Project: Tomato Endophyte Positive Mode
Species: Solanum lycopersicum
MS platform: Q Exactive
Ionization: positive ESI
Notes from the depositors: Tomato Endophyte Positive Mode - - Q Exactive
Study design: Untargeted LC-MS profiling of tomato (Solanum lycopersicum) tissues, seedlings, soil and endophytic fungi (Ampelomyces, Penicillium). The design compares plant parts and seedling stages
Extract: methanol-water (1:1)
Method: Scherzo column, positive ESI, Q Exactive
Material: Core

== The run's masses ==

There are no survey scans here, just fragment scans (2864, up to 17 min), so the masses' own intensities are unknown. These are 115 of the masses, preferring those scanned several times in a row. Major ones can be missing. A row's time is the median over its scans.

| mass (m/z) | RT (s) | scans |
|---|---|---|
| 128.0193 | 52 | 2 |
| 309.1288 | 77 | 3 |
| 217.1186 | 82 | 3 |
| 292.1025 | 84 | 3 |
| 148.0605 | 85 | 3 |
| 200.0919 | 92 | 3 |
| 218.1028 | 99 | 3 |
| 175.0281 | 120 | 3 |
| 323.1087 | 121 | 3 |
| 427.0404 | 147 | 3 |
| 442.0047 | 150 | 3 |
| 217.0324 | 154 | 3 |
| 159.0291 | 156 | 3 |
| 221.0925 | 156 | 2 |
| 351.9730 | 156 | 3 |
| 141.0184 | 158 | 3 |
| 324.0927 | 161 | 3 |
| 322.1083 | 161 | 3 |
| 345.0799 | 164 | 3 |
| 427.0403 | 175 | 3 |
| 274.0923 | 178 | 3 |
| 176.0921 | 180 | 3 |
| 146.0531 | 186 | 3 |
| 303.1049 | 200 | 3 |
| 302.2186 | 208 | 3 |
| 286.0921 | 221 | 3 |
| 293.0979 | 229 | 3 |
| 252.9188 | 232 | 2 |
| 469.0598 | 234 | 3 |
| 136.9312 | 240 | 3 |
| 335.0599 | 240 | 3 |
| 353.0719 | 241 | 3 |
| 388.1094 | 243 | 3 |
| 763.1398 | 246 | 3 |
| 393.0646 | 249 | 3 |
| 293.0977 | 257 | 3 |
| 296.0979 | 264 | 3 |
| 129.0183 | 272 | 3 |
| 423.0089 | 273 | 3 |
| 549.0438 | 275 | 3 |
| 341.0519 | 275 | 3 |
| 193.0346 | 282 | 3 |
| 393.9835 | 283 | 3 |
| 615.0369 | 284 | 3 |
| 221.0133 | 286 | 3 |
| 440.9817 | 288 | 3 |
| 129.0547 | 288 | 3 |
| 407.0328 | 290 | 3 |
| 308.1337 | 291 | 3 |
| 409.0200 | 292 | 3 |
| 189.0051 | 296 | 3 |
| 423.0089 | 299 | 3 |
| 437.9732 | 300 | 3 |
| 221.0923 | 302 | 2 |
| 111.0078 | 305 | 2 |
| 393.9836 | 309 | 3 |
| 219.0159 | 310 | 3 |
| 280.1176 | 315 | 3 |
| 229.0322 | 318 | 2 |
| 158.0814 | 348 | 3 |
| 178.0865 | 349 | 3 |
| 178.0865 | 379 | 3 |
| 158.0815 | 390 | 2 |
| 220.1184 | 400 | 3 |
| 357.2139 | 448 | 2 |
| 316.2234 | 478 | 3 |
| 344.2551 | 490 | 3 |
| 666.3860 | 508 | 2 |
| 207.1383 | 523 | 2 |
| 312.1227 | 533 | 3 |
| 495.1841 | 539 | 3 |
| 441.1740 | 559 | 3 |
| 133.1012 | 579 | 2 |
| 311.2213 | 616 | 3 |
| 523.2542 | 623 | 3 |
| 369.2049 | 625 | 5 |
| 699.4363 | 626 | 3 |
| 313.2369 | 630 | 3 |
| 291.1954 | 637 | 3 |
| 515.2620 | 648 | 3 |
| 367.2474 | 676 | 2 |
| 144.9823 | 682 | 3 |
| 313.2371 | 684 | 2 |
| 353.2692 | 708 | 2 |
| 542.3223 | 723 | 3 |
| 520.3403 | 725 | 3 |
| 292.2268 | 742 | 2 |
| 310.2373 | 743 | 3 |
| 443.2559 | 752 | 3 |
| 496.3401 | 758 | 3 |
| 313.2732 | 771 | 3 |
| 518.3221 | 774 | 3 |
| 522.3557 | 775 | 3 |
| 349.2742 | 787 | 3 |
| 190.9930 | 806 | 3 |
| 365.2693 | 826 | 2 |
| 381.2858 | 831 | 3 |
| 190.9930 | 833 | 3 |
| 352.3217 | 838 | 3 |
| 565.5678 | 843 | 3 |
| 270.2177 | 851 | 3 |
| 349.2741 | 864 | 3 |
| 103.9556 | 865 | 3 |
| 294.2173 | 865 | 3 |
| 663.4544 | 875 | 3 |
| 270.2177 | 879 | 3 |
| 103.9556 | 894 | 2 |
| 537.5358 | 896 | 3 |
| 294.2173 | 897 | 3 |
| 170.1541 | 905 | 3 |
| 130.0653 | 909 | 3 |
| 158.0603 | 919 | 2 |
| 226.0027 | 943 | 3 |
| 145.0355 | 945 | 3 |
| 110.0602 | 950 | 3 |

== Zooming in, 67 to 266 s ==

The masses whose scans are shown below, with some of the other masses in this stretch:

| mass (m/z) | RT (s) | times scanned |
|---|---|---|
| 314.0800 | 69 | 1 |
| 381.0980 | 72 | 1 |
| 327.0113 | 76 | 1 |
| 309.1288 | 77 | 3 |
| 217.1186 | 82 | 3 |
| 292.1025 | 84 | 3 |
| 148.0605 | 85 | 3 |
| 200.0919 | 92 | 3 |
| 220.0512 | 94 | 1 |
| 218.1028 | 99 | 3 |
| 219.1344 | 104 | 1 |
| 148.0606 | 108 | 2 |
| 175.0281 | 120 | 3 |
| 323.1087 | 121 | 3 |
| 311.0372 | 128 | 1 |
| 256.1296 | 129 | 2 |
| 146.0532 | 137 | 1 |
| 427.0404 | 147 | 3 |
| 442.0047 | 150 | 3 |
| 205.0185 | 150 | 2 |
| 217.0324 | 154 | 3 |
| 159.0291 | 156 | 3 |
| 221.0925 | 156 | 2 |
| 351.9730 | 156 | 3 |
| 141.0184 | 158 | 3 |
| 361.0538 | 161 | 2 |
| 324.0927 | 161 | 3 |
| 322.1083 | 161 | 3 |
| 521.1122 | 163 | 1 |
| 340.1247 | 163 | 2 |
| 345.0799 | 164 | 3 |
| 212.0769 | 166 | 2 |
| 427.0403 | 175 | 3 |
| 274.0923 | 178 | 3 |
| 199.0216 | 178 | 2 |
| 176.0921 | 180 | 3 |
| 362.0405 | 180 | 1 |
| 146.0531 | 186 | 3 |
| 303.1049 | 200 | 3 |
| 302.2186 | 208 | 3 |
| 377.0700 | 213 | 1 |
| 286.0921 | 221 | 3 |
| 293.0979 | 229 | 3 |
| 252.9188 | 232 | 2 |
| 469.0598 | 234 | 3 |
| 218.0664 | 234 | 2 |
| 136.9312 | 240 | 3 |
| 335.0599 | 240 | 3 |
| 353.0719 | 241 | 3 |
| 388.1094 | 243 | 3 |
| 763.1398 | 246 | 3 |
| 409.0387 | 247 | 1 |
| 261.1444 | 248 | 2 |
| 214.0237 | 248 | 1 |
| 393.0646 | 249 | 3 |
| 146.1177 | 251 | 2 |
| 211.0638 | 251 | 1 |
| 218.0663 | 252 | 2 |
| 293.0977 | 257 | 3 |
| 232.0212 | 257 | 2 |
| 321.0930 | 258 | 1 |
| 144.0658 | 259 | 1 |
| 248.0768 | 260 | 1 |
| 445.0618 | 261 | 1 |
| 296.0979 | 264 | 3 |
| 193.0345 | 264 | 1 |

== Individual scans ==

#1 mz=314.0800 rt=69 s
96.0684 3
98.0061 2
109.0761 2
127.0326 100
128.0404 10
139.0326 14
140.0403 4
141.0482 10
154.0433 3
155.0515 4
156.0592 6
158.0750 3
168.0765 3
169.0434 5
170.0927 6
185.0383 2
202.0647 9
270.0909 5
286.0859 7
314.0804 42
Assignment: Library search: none. Ranked ion formulas (unconfirmed): C12H16N3O5S+, score 0.18. Small ions: 170.0927 C7H12N3O2+.

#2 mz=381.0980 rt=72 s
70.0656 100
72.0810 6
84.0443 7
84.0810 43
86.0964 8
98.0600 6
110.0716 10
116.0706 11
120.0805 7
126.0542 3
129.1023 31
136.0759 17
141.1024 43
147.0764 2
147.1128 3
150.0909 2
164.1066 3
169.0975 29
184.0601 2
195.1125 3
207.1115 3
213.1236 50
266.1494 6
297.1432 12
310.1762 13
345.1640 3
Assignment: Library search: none. Ranked ion formulas (unconfirmed): C14H17N6O5S+, score 0.45. Small ions: 169.0975 C8H13N2O2+, 141.1024 C7H13N2O+, 136.0759 C8H10NO+, 129.1023 C6H13N2O+, 120.0805 C8H10N+, 116.0706 C5H10NO2+, 86.0964 C5H12N+, 84.0810 C5H10N+, 84.0443 C4H6NO+, 72.0810 C4H10N+, 70.0656 C4H8N+. Possible markers: 136.0759 (tyrosine immonium), 84.0810 (lysine or pipecolate immonium), 70.0656 (proline immonium).

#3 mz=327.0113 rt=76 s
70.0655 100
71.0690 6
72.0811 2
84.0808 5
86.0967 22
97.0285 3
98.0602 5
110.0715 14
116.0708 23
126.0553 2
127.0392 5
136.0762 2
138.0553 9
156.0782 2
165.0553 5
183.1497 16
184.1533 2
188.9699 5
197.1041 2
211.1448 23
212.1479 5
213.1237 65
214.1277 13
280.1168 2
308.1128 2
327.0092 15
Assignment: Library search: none. No formula scored well. Small ions: 116.0708 C5H10NO2+, 110.0715 C5H8N3+, 98.0602 C5H8NO+, 86.0967 C5H12N+, 84.0808 C5H10N+, 70.0655 C4H8N+. Possible markers: 86.0967 (leucine or isoleucine immonium), 70.0655 (proline immonium).

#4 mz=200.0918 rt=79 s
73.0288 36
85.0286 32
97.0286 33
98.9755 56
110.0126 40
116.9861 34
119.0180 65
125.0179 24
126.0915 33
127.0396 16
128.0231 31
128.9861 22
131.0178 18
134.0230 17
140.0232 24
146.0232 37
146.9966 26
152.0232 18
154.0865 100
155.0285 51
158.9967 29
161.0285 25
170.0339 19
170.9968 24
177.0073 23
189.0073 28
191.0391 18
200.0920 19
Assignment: Best ion formula, uncertain: C9H14NO4+. Some main peaks are unassigned, so the spectrum may be mixed.

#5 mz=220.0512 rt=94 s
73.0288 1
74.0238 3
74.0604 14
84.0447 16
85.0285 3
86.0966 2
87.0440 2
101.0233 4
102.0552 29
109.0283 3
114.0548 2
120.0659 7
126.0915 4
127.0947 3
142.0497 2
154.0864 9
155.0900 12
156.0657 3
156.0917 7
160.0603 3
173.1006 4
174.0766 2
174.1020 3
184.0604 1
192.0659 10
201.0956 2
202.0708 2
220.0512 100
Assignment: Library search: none. No formula scored well. Small ions: 156.0657 C7H10NO3+, 142.0497 C6H8NO3+.

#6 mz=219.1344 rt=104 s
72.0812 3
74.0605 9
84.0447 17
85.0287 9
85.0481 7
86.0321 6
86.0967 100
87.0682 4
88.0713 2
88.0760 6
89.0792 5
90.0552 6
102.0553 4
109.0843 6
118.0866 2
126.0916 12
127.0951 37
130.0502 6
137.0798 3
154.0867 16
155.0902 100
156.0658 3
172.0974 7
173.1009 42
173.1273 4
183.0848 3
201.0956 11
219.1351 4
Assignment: Ion C9H19N2O4+, likely [M+H]+ of C9H18N2O4; structure open.

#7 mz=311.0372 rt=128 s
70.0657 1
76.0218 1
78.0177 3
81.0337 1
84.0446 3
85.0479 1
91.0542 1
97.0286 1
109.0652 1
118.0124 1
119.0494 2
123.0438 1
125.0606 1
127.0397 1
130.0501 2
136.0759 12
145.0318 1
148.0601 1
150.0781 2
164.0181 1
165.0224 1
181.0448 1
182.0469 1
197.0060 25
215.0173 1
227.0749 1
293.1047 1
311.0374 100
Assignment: The ion is C11H12NaO9+. Another ion of the same compound would help confirm this. Confidence 0.94.
Fragment ions: m/z 91.0542 C7H7+ | m/z 119.0494 C8H7O+ | m/z 197.0060 C6H6NaO6+ | m/z 311.0374 precursor

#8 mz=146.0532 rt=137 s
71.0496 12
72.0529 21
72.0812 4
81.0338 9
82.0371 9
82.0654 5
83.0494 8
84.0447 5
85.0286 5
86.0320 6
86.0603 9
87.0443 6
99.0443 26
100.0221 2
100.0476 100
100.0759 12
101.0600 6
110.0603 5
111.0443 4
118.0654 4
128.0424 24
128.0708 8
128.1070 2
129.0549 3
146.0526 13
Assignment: The ion is C6H9O4+. What was isolated is the M+1 isotope of that ion.

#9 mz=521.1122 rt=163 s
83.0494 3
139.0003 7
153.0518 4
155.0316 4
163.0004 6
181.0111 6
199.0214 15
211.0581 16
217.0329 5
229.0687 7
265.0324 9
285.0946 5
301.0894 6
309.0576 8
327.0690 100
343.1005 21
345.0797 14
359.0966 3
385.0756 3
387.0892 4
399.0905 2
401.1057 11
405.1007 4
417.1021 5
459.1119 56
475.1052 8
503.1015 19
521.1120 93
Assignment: Best ion formula, uncertain: C18H26NaO16+. Confidence 0.80.
Fragment ions: m/z 139.0003 C4H4NaO4+ | m/z 163.0004 C6H4NaO4+ | m/z 181.0111 C6H6NaO5+ | m/z 199.0214 C6H8NaO6+ | m/z 211.0581 C8H12NaO5+ | m/z 217.0329 C6H10NaO7+ | m/z 229.0687 C8H14NaO6+ | m/z 265.0324 C10H10NaO7+ | m/z 285.0946 C11H18NaO7+ | m/z 301.0894 C11H18NaO8+ | m/z 309.0576 C12H14NaO8+ | m/z 327.0690 C12H16NaO9+ | m/z 343.1005 C13H20NaO9+ | m/z 345.0797 C12H18NaO10+ | m/z 387.0892 C14H20NaO11+ | m/z 401.1057 C15H22NaO11+ | m/z 459.1119 C17H24NaO13+ (CH2O3 lost) | m/z 475.1052 C17H24NaO14+ (CH2O2 lost) | m/z 503.1015 C18H24NaO15+ (H2O lost) | m/z 521.1120 precursor

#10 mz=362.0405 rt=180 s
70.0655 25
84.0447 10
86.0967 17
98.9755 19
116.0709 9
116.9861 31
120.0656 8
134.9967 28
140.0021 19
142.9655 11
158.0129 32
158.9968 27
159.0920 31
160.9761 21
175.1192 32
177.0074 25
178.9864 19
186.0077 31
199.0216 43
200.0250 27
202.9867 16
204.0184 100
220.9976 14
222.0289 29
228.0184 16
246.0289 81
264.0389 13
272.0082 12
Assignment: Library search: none. No formula scored well. Neutral losses: C6H8O6 to 186.0077. Small ions: 159.0920 C10H11N2+, 120.0656 C4H10NO3+, 116.0709 C5H10NO2+, 86.0967 C5H12N+, 84.0447 C4H6NO+, 70.0655 C4H8N+. Possible markers: 159.0920 (tryptophan immonium), 86.0967 (leucine or isoleucine immonium), 70.0655 (proline immonium).

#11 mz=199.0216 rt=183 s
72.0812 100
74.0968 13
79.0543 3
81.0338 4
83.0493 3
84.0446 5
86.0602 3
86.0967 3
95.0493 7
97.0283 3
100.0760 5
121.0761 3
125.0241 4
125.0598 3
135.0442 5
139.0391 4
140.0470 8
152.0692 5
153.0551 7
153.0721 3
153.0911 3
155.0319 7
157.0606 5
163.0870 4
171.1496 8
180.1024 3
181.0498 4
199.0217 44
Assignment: Ion C6H8NaO6+, likely [M+Na]+ of C6H8O6; structure open. Some main peaks are unassigned, so the spectrum may be mixed.

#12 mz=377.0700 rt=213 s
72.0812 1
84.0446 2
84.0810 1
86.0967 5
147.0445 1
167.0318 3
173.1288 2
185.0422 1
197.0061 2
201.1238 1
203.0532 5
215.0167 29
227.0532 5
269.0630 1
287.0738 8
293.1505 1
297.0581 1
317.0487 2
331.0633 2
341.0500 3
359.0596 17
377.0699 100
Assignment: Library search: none. No formula scored well. Neutral losses: H2O to 359.0596, 2 H2O to 341.0500, C6H10O5 to 215.0167. Small ions: 173.1288 C8H17N2O2+, 86.0967 C5H12N+, 84.0446 C4H6NO+. Possible markers: 86.0967 (leucine or isoleucine immonium).

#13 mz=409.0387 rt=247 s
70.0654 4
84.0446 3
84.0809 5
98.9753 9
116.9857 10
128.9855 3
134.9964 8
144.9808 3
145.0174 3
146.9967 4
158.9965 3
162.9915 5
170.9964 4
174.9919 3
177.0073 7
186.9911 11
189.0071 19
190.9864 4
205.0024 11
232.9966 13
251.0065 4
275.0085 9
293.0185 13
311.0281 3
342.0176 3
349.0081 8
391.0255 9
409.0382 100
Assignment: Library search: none. No formula scored well. Small ions: 84.0809 C5H10N+, 84.0446 C4H6NO+, 70.0654 C4H8N+. Possible markers: 84.0809 (lysine or pipecolate immonium), 70.0654 (proline immonium).

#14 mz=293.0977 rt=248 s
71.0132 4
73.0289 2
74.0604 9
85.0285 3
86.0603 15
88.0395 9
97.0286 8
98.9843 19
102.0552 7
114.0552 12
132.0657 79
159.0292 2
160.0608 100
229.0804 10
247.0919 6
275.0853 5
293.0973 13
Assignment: EDTA, C10H16N2O8, [M+H]+, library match (level 2). SMILES O=C(O)CN(CCN(CC(=O)O)CC(=O)O)CC(=O)O. Belongs to Organic acids and derivatives / Carboxylic acids and derivatives.
Fragment ions: m/z 74.0604 C3H8NO+ | m/z 86.0603 C4H8NO+ | m/z 88.0395 C3H6NO2+ | m/z 102.0552 C4H8NO2+ | m/z 114.0552 C5H8NO2+ | m/z 132.0657 C5H10NO3+ | m/z 160.0608 C6H10NO4+ from *CCN(CC(=O)O)CC(=O)O | m/z 247.0919 C9H15N2O6+ (CH2O2 lost) | m/z 293.0973 precursor

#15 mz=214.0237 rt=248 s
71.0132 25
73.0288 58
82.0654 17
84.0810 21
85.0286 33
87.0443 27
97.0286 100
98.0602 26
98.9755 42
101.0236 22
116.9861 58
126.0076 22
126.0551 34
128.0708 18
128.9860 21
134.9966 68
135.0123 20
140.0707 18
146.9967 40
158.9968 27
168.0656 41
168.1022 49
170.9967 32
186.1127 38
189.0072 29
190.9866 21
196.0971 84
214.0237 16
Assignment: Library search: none. No formula scored well. Small ions: 71.0132 C3H3O2+.

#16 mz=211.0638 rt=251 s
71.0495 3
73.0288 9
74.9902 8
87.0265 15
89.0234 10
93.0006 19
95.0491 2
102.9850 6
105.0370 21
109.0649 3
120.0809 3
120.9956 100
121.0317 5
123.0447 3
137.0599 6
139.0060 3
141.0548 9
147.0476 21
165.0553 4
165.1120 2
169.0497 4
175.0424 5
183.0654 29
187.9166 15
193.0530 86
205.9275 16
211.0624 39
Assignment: Ion C7H15O5S+, likely [M+H]+ of C7H14O5S; structure open. Confidence 0.90.
Fragment ions: m/z 73.0288 C3H5O2+ | m/z 74.9902 C2H3OS+ | m/z 87.0265 C4H7S+ | m/z 89.0234 C3H5O3+ | m/z 93.0006 C2H5O2S+ | m/z 102.9850 C3H3O2S+ | m/z 105.0370 C4H9OS+ | m/z 120.9956 C3H5O3S+ (C4H10O2 lost) | m/z 121.0317 C4H9O2S+ (C3H6O3 lost) | m/z 141.0548 C7H9O3+ | m/z 147.0476 C6H11O2S+ (CH2O2 + H2O lost) | m/z 175.0424 C7H11O3S+ (2 H2O lost) | m/z 193.0530 C7H13O4S+ (H2O lost) | m/z 211.0624 precursor

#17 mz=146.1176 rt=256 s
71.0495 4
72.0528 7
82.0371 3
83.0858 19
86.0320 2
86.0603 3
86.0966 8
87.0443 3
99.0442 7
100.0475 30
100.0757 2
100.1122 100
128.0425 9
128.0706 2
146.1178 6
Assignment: The ion is C7H16NO2+. Confidence 1.00. Class: Carboxylic acids and derivatives.
Fragment ions: m/z 83.0858 C6H11+ (CH5NO2 lost) | m/z 86.0966 C5H12N+ (C2H4O2 lost) | m/z 100.1122 C6H14N+ (CH2O2 lost) | m/z 146.1178 precursor

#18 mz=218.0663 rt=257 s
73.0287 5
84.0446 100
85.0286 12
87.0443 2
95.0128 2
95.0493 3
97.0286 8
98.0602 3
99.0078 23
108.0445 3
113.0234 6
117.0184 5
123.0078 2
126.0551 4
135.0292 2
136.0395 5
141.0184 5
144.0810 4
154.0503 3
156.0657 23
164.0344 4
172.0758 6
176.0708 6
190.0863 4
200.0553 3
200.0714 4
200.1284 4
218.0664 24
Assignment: The ion is C8H12NO6+. Confidence 0.97.
Candidates, with the chance of each: CC1=NC2C(O1)OC(C(=O)O)C(O)C2O as [M+H]+, p=0.09 | C#CNC1OC(C(=O)O)C(O)C(O)C1O as [M+H]+ (in silico), p=0.06 | N-acetyl-3,4,5,6-tetrahydroxyoxane-2-carboxamide, CC(=O)NC(=O)C1OC(O)C(O)C(O)C1O as [M+H-H2O]+, p=0.03 | something else, p=0.82
Fragment ions: m/z 73.0287 C3H5O2+ | m/z 84.0446 C4H6NO+ | m/z 85.0286 C4H5O2+ | m/z 97.0286 C5H5O2+ | m/z 99.0078 C4H3O3+ | m/z 113.0234 C5H5O3+ | m/z 117.0184 C4H5O4+ | m/z 126.0551 C6H8NO2+ (C2H4O4 lost) | m/z 136.0395 C7H6NO2+ | m/z 141.0184 C6H5O4+ (C2H7NO2 lost) | m/z 156.0657 C7H10NO3+ (CH2O3 lost) | m/z 164.0344 C8H6NO3+ (3 H2O lost) | m/z 218.0664 precursor

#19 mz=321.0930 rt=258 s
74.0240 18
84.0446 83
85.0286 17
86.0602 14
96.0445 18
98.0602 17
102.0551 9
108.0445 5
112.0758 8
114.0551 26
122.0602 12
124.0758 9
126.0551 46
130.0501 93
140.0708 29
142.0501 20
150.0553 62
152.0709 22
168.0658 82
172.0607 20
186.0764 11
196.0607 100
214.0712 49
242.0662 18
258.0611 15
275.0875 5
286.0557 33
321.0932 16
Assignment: The ion is C11H17N2O9+. Confidence 0.96. Class: Carboxylic acids and derivatives.
Fragment ions: m/z 74.0240 C2H4NO2+ | m/z 84.0446 C4H6NO+ | m/z 85.0286 C4H5O2+ | m/z 86.0602 C4H8NO+ | m/z 96.0445 C5H6NO+ | m/z 98.0602 C5H8NO+ | m/z 102.0551 C4H8NO2+ | m/z 108.0445 C6H6NO+ | m/z 112.0758 C6H10NO+ | m/z 114.0551 C5H8NO2+ | m/z 122.0602 C7H8NO+ | m/z 124.0758 C7H10NO+ | m/z 126.0551 C6H8NO2+ | m/z 130.0501 C5H8NO3+ | m/z 140.0708 C7H10NO2+ | m/z 142.0501 C6H8NO3+ | m/z 150.0553 C8H8NO2+ | m/z 152.0709 C8H10NO2+ | m/z 168.0658 C8H10NO3+ | m/z 172.0607 C7H10NO4+ | m/z 186.0764 C8H12NO4+ | m/z 196.0607 C9H10NO4+ | m/z 214.0712 C9H12NO5+ | m/z 242.0662 C10H12NO6+ (CH5NO3 lost) | m/z 258.0611 C10H12NO7+ (CH5NO2 lost) | m/z 275.0875 C10H15N2O7+ (CH2O2 lost) | m/z 286.0557 C11H12NO8+ (H2O + NH3 lost) | m/z 321.0932 precursor

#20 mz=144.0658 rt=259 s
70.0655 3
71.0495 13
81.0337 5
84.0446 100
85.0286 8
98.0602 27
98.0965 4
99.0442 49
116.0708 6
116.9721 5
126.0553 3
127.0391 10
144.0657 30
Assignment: The ion is C6H10NO3+. Confidence 1.00.
Fragment ions: m/z 71.0495 C4H7O+ (C2H3NO2 lost) | m/z 81.0337 C5H5O+ (CH5NO2 lost) | m/z 84.0446 C4H6NO+ (C2H4O2 lost) | m/z 85.0286 C4H5O2+ (C2H5NO lost) | m/z 98.0602 C5H8NO+ (CH2O2 lost) | m/z 99.0442 C5H7O2+ (CH3NO lost) | m/z 116.0708 C5H10NO2+ (CO lost) | m/z 127.0391 C6H7O3+ (NH3 lost) | m/z 144.0657 precursor

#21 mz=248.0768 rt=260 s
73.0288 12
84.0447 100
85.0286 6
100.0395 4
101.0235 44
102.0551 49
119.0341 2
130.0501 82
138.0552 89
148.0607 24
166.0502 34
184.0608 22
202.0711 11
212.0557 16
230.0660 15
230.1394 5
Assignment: Tentatively N(2)-Succinylglutamate, O=C(O)CCC(=O)NC(CCC(=O)O)C(=O)O (C9H13NO7, [M+H]+). Confidence 0.64. Class: Carboxylic acids and derivatives.
Candidates for C9H13NO7 [M+H]+, with the chance of each: N(2)-Succinylglutamate, O=C(O)CCC(=O)NC(CCC(=O)O)C(=O)O, p=0.64 | something else, p=0.36
Fragment ions: m/z 73.0288 C3H5O2+ | m/z 84.0447 C4H6NO+ | m/z 85.0286 C4H5O2+ | m/z 100.0395 C4H6NO2+ | m/z 101.0235 C4H5O3+ | m/z 102.0551 C4H8NO2+ | m/z 130.0501 C5H8NO3+ | m/z 138.0552 C7H8NO2+ | m/z 148.0607 C5H10NO4+ | m/z 166.0502 C8H8NO3+ | m/z 184.0608 C8H10NO4+ (CH2O2 + H2O lost) | m/z 202.0711 C8H12NO5+ (CH2O2 lost) | m/z 212.0557 C9H10NO5+ (2 H2O lost) | m/z 230.0660 C9H12NO6+ (H2O lost)

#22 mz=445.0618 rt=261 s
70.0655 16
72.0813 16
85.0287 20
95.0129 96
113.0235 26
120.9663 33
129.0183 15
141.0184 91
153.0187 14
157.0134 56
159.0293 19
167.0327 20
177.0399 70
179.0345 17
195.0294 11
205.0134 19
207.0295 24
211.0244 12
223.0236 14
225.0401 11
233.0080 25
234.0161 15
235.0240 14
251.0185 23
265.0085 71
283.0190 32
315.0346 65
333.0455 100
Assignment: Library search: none. Ranked ion formulas (unconfirmed): C18H13N4O10+, score 0.12. Small ions: 113.0235 C5H5O3+, 95.0129 C5H3O2+, 85.0287 C4H5O2+, 72.0813 C4H10N+, 70.0655 C4H8N+. Possible markers: 70.0655 (proline immonium).

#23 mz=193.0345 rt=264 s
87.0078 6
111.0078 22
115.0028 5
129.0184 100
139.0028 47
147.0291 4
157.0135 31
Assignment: Putatively Citric acid (C6H8O7, [M+H]+): O=C(O)C(O)(CC(=O)O)CC(=O)O.
Fragment ions: m/z 87.0078 C3H3O3+ | m/z 111.0078 C5H3O3+ | m/z 115.0028 C4H3O4+ (C2H6O3 lost) | m/z 129.0184 C5H5O4+ (CH2O2 + H2O lost) | m/z 147.0291 C5H7O5+ (CH2O2 lost) | m/z 157.0135 C6H5O5+ (2 H2O lost)

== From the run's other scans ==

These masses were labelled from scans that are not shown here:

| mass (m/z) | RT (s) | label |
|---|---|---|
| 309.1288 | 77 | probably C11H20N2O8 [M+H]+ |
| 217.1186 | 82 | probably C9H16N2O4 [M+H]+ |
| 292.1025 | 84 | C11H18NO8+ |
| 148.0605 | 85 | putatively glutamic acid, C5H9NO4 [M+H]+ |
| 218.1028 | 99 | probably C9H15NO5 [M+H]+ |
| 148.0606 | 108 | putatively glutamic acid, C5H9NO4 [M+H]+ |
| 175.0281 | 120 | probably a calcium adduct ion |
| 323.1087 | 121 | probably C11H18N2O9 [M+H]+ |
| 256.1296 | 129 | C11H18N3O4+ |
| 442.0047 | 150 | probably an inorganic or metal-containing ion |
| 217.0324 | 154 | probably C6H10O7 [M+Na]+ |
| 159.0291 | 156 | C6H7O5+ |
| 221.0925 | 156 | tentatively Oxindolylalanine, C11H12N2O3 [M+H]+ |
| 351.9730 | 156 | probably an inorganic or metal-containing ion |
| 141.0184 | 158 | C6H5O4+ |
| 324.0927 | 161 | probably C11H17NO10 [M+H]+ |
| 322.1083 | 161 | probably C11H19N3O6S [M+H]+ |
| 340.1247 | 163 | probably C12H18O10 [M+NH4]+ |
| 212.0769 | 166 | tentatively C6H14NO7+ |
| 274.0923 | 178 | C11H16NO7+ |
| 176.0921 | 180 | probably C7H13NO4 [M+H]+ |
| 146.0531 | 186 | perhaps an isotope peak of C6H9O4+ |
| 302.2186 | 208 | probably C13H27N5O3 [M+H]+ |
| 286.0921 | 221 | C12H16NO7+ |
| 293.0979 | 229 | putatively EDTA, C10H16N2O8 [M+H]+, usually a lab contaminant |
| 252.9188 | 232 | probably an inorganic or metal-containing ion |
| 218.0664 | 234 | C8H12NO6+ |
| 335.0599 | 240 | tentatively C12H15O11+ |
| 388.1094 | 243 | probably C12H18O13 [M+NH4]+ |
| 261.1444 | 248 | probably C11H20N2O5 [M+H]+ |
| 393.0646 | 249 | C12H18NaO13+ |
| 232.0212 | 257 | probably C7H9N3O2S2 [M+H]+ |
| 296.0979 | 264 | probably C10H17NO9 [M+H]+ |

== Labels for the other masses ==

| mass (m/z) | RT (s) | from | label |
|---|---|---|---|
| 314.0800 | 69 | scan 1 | unassigned |
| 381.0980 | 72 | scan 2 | unassigned |
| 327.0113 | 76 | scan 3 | unassigned |
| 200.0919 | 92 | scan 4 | tentatively C9H14NO4+ (the spectrum may be mixed) |
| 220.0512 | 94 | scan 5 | unassigned |
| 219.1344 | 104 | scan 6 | probably C9H18N2O4 [M+H]+ |
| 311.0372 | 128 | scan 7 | probably C11H12NaO9+ |
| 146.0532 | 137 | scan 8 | perhaps an isotope peak of C6H9O4+ |
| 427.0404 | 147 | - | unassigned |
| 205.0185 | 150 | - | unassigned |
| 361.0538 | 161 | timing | probably [M+K]+ of the molecule that gives 340.1247 (C12H18O10) |
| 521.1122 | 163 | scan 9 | tentatively C18H26NaO16+ |
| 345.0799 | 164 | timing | probably [M+Na]+ of the molecule that gives 340.1247 (C12H18O10) |
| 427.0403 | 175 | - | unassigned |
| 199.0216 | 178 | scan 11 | probably C6H8O6 [M+Na]+ (the spectrum may be mixed) |
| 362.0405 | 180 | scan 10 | unassigned |
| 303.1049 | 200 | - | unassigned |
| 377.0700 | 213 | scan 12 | unassigned |
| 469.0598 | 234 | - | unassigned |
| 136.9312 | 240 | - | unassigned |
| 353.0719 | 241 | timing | probably [M+H-H2O]+ of the molecule that gives 388.1094 (C12H18O13) |
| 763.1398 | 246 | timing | probably [2M+Na]+ of the molecule that gives 388.1094 (C12H18O13) |
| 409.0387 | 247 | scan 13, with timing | probably [M+K]+ of the molecule that gives 388.1094 (C12H18O13) |
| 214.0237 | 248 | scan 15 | unassigned |
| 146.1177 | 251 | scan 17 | C7H16NO2+ |
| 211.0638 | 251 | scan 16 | probably C7H14O5S [M+H]+ |
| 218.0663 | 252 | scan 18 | C8H12NO6+ |
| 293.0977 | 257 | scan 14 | putatively EDTA, C10H16N2O8 [M+H]+, usually a lab contaminant |
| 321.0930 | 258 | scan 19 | C11H17N2O9+ |
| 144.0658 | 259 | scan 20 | C6H10NO3+ |
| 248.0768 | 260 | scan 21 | tentatively N(2)-Succinylglutamate, C9H13NO7 [M+H]+ |
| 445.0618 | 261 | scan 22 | unassigned |
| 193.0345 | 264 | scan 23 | putatively Citric acid, C6H8O7 [M+H]+ |

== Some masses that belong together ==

- At 163 s, 3 masses probably come from one molecule, C12H18O10: 340.1247 [M+NH4]+, 345.0799 [M+Na]+ and 361.0538 [M+K]+.
- At 243 s, 4 masses probably come from one molecule, C12H18O13: 388.1094 [M+NH4]+, 409.0387 [M+K]+, 353.0719 [M+H-H2O]+ and 763.1398 [2M+Na]+.